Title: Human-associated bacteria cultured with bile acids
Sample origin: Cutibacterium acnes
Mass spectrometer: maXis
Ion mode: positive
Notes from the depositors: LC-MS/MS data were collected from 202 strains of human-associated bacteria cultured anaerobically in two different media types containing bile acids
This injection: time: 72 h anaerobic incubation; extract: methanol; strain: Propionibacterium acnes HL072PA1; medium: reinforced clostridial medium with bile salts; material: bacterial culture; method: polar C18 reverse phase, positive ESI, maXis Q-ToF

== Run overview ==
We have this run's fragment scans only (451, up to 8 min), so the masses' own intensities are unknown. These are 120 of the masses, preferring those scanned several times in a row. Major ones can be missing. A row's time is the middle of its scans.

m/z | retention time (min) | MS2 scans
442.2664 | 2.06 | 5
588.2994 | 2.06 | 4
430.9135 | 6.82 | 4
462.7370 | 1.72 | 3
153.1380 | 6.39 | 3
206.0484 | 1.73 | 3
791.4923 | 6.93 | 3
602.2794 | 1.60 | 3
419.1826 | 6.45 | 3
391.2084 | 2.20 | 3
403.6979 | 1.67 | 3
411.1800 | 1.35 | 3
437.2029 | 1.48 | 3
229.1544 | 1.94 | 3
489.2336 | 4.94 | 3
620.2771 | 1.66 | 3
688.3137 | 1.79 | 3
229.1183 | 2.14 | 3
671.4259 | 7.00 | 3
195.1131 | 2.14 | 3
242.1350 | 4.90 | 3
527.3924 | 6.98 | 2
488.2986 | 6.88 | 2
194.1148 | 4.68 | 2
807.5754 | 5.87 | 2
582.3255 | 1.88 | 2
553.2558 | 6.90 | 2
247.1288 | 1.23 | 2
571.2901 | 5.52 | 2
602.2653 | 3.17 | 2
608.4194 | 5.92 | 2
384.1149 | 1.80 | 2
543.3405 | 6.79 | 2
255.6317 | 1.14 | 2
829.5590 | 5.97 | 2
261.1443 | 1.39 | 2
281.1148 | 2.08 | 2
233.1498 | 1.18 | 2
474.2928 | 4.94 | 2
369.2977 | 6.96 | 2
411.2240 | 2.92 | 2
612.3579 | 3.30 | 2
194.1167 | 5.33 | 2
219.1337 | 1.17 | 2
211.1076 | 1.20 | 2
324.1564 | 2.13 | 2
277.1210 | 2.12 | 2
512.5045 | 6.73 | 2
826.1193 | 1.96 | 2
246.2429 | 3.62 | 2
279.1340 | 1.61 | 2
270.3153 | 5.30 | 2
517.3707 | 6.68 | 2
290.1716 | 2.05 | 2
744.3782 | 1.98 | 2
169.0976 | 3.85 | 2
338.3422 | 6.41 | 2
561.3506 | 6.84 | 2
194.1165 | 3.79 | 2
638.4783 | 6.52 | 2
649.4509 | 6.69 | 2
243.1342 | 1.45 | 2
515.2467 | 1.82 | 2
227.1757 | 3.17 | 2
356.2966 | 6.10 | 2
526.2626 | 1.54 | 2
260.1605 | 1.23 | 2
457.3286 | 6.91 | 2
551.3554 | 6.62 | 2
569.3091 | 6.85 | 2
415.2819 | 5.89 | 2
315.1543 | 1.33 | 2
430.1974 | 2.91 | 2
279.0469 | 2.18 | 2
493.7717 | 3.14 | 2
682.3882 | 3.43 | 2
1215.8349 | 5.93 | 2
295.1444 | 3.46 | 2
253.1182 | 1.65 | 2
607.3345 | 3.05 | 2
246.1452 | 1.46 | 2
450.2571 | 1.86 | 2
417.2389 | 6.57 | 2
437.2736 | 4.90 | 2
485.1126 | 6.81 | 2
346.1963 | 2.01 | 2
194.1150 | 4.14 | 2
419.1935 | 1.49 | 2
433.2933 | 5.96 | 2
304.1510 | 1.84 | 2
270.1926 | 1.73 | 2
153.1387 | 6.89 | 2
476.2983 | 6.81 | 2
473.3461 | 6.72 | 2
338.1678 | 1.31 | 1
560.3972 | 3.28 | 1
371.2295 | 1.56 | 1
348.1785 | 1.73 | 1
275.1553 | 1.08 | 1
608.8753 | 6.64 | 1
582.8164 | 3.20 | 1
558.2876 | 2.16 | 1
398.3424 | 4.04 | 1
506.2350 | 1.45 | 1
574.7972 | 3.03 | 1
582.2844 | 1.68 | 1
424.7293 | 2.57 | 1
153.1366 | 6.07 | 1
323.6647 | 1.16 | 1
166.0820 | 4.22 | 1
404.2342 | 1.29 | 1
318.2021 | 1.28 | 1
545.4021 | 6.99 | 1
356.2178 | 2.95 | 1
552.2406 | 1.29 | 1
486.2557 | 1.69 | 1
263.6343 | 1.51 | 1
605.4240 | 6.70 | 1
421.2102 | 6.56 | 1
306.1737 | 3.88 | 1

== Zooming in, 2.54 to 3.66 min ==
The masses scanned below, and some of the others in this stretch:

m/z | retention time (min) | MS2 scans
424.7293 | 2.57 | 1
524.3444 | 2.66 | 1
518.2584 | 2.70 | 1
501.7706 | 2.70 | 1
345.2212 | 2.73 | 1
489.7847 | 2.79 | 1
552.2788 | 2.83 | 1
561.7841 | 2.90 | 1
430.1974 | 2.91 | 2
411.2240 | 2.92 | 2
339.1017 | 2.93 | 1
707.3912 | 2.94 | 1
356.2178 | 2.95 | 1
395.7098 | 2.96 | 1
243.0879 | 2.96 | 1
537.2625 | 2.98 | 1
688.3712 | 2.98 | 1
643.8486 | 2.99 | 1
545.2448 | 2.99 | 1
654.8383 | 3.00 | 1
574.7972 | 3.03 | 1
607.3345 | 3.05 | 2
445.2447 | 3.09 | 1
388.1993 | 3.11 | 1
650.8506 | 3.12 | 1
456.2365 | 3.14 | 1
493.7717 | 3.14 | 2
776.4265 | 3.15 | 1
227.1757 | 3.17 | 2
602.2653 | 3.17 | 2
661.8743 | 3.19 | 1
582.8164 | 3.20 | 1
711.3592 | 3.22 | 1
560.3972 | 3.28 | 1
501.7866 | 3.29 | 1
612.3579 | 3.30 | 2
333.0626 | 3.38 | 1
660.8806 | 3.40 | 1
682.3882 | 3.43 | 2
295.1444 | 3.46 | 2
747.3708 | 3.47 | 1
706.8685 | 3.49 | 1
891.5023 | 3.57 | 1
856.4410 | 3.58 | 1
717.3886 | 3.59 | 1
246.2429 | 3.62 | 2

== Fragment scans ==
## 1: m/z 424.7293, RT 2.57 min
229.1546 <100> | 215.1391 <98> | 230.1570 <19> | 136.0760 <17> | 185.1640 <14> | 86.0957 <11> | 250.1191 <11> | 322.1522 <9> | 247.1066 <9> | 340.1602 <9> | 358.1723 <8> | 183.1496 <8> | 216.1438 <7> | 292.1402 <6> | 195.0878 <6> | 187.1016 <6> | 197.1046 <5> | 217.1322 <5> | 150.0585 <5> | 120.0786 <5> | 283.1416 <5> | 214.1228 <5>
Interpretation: Small ions: 136.0760 C8H10NO+, 86.0957 C5H12N+. Often a marker: 136.0760 (tyrosine immonium); isomers are possible.

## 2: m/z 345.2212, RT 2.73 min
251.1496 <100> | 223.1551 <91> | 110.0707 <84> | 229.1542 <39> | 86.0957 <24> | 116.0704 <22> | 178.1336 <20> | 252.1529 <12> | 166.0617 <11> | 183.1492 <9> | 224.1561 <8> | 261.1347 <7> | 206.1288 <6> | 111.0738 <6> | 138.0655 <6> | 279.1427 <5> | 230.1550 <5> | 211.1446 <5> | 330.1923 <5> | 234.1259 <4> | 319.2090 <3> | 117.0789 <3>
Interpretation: Probably not a sample metabolite as such: magnesium adduct ion, MgC13H34N2O5Na+.

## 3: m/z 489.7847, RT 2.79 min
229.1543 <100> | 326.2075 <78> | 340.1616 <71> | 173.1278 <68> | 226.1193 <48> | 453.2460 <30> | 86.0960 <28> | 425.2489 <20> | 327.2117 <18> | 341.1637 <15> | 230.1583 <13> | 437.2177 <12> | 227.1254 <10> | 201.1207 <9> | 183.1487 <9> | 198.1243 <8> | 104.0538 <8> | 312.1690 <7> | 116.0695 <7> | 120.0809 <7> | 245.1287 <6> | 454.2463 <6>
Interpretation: Small ions: 120.0809 C8H10N+, 86.0960 C5H12N+. Often a marker: 86.0960 (leucine or isoleucine immonium); isomers are possible.

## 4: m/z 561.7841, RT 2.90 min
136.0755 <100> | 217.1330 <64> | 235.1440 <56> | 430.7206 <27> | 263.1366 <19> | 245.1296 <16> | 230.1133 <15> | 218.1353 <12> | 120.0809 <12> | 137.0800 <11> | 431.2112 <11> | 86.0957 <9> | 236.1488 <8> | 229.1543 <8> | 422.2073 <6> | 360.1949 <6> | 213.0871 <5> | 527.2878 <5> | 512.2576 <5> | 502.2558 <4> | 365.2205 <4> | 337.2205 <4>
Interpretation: Small ions: 120.0809 C8H10N+, 86.0957 C5H12N+.

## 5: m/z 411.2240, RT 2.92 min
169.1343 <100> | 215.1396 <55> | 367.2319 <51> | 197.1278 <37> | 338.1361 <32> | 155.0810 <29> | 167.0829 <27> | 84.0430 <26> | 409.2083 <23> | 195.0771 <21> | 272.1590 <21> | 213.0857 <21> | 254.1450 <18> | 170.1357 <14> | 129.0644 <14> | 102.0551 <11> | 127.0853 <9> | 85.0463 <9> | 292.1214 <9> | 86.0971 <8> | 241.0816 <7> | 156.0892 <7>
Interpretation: Tentative composition C19H31N4O6+. This scan alone may not settle the call.

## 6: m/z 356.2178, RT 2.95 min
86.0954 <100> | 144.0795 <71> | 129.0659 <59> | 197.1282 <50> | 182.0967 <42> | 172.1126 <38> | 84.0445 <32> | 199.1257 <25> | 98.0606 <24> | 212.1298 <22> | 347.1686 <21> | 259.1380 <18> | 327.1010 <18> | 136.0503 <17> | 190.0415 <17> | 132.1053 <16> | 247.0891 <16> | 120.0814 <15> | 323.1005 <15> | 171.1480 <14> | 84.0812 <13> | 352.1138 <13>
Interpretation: Tentative composition C17H30N3O5+. This scan alone may not settle the call.

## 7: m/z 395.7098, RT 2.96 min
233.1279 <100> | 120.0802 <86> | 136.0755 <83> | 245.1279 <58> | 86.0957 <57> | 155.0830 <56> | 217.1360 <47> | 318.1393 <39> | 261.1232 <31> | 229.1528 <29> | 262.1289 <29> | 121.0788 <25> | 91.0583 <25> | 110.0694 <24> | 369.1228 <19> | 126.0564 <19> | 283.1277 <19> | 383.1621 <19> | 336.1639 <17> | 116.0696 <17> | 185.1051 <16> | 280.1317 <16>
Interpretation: Small ions: 120.0802 C8H10N+, 86.0957 C5H12N+. Often a marker: 120.0802 (phenylalanine immonium), 86.0957 (leucine or isoleucine immonium); isomers are possible.

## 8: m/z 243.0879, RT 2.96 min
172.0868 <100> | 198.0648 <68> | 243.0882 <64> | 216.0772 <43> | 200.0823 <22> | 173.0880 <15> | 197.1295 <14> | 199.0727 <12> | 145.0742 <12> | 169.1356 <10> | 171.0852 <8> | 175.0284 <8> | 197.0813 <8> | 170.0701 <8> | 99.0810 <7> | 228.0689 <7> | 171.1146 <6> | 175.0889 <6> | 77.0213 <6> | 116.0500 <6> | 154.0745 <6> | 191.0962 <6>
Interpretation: Likely lumichrome, Cc1cc2nc3[nH]c(=O)[nH]c(=O)c3nc2cc1C (C12H10N4O2, [M+H]+). Likely class: Pteridines and derivatives. This scan alone may not settle the call.
Structure candidates for C12H10N4O2 [M+H]+, most likely first:
  0.83 lumichrome, Cc1cc2nc3[nH]c(=O)[nH]c(=O)c3nc2cc1C
  0.17 other

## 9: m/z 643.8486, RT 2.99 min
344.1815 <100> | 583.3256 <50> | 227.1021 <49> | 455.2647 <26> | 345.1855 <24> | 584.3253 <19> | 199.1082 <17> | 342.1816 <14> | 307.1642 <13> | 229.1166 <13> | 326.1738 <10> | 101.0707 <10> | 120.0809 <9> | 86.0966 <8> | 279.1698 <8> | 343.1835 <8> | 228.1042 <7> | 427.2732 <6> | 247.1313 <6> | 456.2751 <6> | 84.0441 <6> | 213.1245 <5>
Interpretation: Small ions: 120.0809 C8H10N+, 101.0707 C4H9N2O+, 86.0966 C5H12N+, 84.0441 C4H6NO+.

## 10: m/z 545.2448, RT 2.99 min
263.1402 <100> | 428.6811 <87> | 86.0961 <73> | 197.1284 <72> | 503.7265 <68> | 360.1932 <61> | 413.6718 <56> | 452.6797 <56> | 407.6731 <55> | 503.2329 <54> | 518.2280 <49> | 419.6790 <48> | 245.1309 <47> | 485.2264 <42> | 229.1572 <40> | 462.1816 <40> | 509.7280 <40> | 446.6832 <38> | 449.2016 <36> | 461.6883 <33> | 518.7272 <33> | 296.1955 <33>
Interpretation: Mass differences fit C2H2O to 503.2329. Small ions: 86.0961 C5H12N+. Often a marker: 86.0961 (leucine or isoleucine immonium); isomers are possible.

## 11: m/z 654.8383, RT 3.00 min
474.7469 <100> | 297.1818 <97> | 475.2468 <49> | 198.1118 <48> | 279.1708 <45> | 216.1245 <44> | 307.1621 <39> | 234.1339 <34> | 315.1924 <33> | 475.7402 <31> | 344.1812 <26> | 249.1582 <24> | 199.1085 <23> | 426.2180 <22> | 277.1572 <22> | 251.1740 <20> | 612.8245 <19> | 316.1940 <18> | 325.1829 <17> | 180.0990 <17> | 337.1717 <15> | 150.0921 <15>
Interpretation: Small ions: 150.0921 C9H12NO+.

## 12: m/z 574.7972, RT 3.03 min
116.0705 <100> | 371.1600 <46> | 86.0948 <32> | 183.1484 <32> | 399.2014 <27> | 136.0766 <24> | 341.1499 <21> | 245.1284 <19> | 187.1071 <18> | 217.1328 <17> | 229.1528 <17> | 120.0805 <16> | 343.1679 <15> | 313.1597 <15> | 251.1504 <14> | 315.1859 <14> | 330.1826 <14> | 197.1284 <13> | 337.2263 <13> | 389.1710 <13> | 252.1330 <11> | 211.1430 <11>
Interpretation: Small ions: 136.0766 C8H10NO+, 120.0805 C8H10N+, 116.0705 C5H10NO2+. Often a marker: 136.0766 (tyrosine immonium), 120.0805 (phenylalanine immonium); isomers are possible.

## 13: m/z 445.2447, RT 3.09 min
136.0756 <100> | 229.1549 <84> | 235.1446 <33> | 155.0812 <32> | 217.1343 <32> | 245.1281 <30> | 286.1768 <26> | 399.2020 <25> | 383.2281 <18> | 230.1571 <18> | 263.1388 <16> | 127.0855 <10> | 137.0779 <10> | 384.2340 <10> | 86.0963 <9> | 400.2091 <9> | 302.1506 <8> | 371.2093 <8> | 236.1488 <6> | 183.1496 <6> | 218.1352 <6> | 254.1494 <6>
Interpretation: Tentative formulas, best first: C23H33N4O5+, score 0.12. Mass differences fit C2H6O to 399.2020. Small ions: 86.0963 C5H12N+.

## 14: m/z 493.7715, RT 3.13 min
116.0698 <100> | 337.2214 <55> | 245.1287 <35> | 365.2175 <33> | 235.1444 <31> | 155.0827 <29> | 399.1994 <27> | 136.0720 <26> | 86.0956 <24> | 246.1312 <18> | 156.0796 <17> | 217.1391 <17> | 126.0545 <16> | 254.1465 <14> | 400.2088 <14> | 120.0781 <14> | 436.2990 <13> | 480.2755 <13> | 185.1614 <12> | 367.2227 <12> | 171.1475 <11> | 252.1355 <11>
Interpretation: Small ions: 116.0698 C5H10NO2+, 86.0956 C5H12N+. Often a marker: 86.0956 (leucine or isoleucine immonium); isomers are possible.

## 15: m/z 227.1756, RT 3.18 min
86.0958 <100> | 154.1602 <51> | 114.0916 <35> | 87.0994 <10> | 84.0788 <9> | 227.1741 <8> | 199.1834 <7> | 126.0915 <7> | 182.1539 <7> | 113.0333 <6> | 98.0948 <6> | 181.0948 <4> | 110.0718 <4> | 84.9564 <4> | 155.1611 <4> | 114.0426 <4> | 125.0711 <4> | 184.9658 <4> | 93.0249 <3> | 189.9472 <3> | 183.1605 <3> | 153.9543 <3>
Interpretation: Ion formula C12H23N2O2+; adduct and structure open. Likely class: Carboxylic acids and derivatives. This scan alone may not settle the call.
Structure candidates, most likely first:
  0.10 Leucylleucine, CC(C)CC(N)C(=O)NC(CC(C)C)C(=O)O as [M+H-H2O]+
  0.06 Cyclo(L-leucyl-leucyl), CC(C)CC1NC(=O)C(CC(C)C)NC1=O as [M+H]+
  0.05 Cyclo-(Leu-Ile), CCC(C)C1N=C(O)C(CC(C)C)N=C1O as [M+H]+
  0.79 other

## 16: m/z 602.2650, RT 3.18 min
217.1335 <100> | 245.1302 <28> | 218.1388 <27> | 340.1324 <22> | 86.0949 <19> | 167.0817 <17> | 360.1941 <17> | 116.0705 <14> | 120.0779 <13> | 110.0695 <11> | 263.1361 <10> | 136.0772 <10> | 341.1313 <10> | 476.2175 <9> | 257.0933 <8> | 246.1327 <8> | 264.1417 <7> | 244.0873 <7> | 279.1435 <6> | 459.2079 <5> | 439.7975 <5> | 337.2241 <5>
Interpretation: Ion C29H40N5O7S+, likely [M+H]+ of C29H39N5O7S; structure open. This scan alone may not settle the call.
Structure candidates for C29H39N5O7S [M+H]+, most likely first:
  0.18 CSCCC(NC(=O)C1CCC(=O)N1)C(=O)N1CCCC1C(=O)NC(Cc1ccccc1)C(=O)N1CCCC1C(=O)O (in silico)
  0.82 other

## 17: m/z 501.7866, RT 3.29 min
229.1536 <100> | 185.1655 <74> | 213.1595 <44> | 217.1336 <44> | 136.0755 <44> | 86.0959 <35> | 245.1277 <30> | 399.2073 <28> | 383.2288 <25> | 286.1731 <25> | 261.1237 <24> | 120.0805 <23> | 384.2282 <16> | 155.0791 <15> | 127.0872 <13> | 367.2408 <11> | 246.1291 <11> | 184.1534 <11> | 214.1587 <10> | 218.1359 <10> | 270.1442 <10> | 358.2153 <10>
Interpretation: Small ions: 127.0872 C6H11N2O+, 120.0805 C8H10N+, 86.0959 C5H12N+. Often a marker: 120.0805 (phenylalanine immonium), 86.0959 (leucine or isoleucine immonium); isomers are possible.

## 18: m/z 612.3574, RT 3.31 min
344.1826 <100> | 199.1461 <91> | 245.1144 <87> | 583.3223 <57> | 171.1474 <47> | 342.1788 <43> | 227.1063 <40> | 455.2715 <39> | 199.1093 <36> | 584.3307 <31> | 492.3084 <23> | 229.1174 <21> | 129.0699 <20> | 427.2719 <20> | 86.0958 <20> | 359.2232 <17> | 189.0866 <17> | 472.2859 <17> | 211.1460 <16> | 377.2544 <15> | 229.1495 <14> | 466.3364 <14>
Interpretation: Small ions: 129.0699 C10H9+, 86.0958 C5H12N+. Often a marker: 86.0958 (leucine or isoleucine immonium); isomers are possible.

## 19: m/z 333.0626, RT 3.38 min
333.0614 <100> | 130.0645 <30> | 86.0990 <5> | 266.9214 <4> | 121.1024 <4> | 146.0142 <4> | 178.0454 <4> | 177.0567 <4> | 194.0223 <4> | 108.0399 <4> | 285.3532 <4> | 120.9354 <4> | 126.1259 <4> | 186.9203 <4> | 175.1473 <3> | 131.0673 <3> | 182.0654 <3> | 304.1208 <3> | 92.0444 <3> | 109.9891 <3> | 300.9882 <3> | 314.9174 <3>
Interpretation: Tentatively Sulfadimethoxine, COc1cc(NS(=O)(=O)c2ccc(N)cc2)nc(OC)n1 (C12H14N4O4S, [M+Na]+). Another ion of the same compound would help confirm this.

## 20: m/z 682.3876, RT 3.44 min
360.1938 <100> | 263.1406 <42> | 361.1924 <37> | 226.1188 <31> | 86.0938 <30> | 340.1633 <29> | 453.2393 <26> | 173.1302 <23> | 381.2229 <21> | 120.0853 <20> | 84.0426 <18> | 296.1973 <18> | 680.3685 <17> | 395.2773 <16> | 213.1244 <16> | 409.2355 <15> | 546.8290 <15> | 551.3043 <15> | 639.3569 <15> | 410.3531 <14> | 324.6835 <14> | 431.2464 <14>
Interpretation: No confident match or formula.

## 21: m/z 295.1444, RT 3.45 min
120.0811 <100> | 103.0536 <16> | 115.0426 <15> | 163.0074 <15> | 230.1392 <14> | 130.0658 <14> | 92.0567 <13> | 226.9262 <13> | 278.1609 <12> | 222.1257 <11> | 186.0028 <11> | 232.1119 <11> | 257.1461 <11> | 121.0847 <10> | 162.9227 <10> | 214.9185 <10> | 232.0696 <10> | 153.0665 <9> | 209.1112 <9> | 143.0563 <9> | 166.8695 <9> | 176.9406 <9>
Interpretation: Ion C18H19N2O2+, likely [M+H]+ of C18H18N2O2; structure open.

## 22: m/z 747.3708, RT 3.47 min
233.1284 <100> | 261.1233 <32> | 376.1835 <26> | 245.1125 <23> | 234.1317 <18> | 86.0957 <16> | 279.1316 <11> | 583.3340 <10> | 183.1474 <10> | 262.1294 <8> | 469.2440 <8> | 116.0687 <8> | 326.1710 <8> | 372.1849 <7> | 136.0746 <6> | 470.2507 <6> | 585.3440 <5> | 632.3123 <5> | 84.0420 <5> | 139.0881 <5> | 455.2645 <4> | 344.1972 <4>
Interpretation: Ion C39H51N6O9+, likely [M+H]+ of C39H50N6O9; structure open.

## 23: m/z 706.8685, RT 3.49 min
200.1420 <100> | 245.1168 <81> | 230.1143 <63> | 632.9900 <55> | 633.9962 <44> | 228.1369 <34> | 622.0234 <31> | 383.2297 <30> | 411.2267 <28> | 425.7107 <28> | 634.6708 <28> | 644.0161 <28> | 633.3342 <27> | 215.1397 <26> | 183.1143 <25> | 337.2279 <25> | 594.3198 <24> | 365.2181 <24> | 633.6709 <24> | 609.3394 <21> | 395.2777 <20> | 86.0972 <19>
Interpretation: Small ions: 86.0972 C5H12N+. Often a marker: 86.0972 (leucine or isoleucine immonium); isomers are possible.

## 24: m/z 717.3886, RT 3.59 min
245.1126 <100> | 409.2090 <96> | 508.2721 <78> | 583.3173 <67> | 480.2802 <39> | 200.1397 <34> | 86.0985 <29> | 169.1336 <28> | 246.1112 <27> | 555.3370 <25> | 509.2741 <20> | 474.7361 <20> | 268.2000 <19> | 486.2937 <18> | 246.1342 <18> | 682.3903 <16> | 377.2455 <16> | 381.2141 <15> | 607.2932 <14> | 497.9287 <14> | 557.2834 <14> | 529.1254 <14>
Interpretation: Mass differences fit C6H10O5 to 555.3370.

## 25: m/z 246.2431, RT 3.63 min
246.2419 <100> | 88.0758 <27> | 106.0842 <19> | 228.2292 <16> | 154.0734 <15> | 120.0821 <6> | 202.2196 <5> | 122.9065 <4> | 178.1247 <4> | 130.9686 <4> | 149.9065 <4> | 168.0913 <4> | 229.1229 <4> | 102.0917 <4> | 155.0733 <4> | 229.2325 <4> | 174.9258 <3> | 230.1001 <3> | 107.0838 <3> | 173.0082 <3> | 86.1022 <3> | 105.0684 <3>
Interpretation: Ion formula C14H32NO2+; adduct and structure open.

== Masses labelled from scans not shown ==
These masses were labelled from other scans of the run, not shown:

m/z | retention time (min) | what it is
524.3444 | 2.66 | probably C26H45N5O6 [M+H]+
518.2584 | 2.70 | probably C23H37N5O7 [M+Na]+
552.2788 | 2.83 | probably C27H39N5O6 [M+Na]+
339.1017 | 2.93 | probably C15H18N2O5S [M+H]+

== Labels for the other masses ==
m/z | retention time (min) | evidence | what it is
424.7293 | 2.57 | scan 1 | unassigned
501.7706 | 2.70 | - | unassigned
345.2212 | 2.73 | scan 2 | probably a magnesium adduct ion
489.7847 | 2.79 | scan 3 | unassigned
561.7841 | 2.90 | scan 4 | unassigned
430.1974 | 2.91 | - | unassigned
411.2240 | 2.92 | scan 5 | tentatively C19H31N4O6+
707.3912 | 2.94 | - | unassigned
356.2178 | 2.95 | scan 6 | tentatively C17H30N3O5+
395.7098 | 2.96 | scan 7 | unassigned
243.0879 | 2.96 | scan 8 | likely lumichrome, C12H10N4O2 [M+H]+
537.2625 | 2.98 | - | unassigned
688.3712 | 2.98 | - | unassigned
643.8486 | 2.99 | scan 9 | unassigned
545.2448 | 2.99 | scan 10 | unassigned
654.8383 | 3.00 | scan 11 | unassigned
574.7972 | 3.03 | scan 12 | unassigned
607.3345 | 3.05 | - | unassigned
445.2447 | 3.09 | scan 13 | unassigned
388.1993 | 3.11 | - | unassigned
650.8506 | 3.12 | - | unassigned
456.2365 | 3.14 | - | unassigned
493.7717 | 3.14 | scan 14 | unassigned
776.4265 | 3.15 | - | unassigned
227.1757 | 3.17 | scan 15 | probably C12H23N2O2+
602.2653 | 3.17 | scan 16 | probably C29H39N5O7S [M+H]+
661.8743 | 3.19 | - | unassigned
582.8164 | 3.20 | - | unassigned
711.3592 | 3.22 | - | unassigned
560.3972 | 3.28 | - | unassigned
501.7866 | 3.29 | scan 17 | unassigned
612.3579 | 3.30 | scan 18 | unassigned
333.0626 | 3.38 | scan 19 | tentatively Sulfadimethoxine, C12H14N4O4S [M+Na]+, often an added standard
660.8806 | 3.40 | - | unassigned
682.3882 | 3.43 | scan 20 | unassigned
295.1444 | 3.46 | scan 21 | probably C18H18N2O2 [M+H]+
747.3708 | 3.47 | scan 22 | probably C39H50N6O9 [M+H]+
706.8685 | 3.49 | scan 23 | unassigned
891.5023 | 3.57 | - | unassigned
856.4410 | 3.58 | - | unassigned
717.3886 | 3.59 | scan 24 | unassigned
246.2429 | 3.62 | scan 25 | probably C14H32NO2+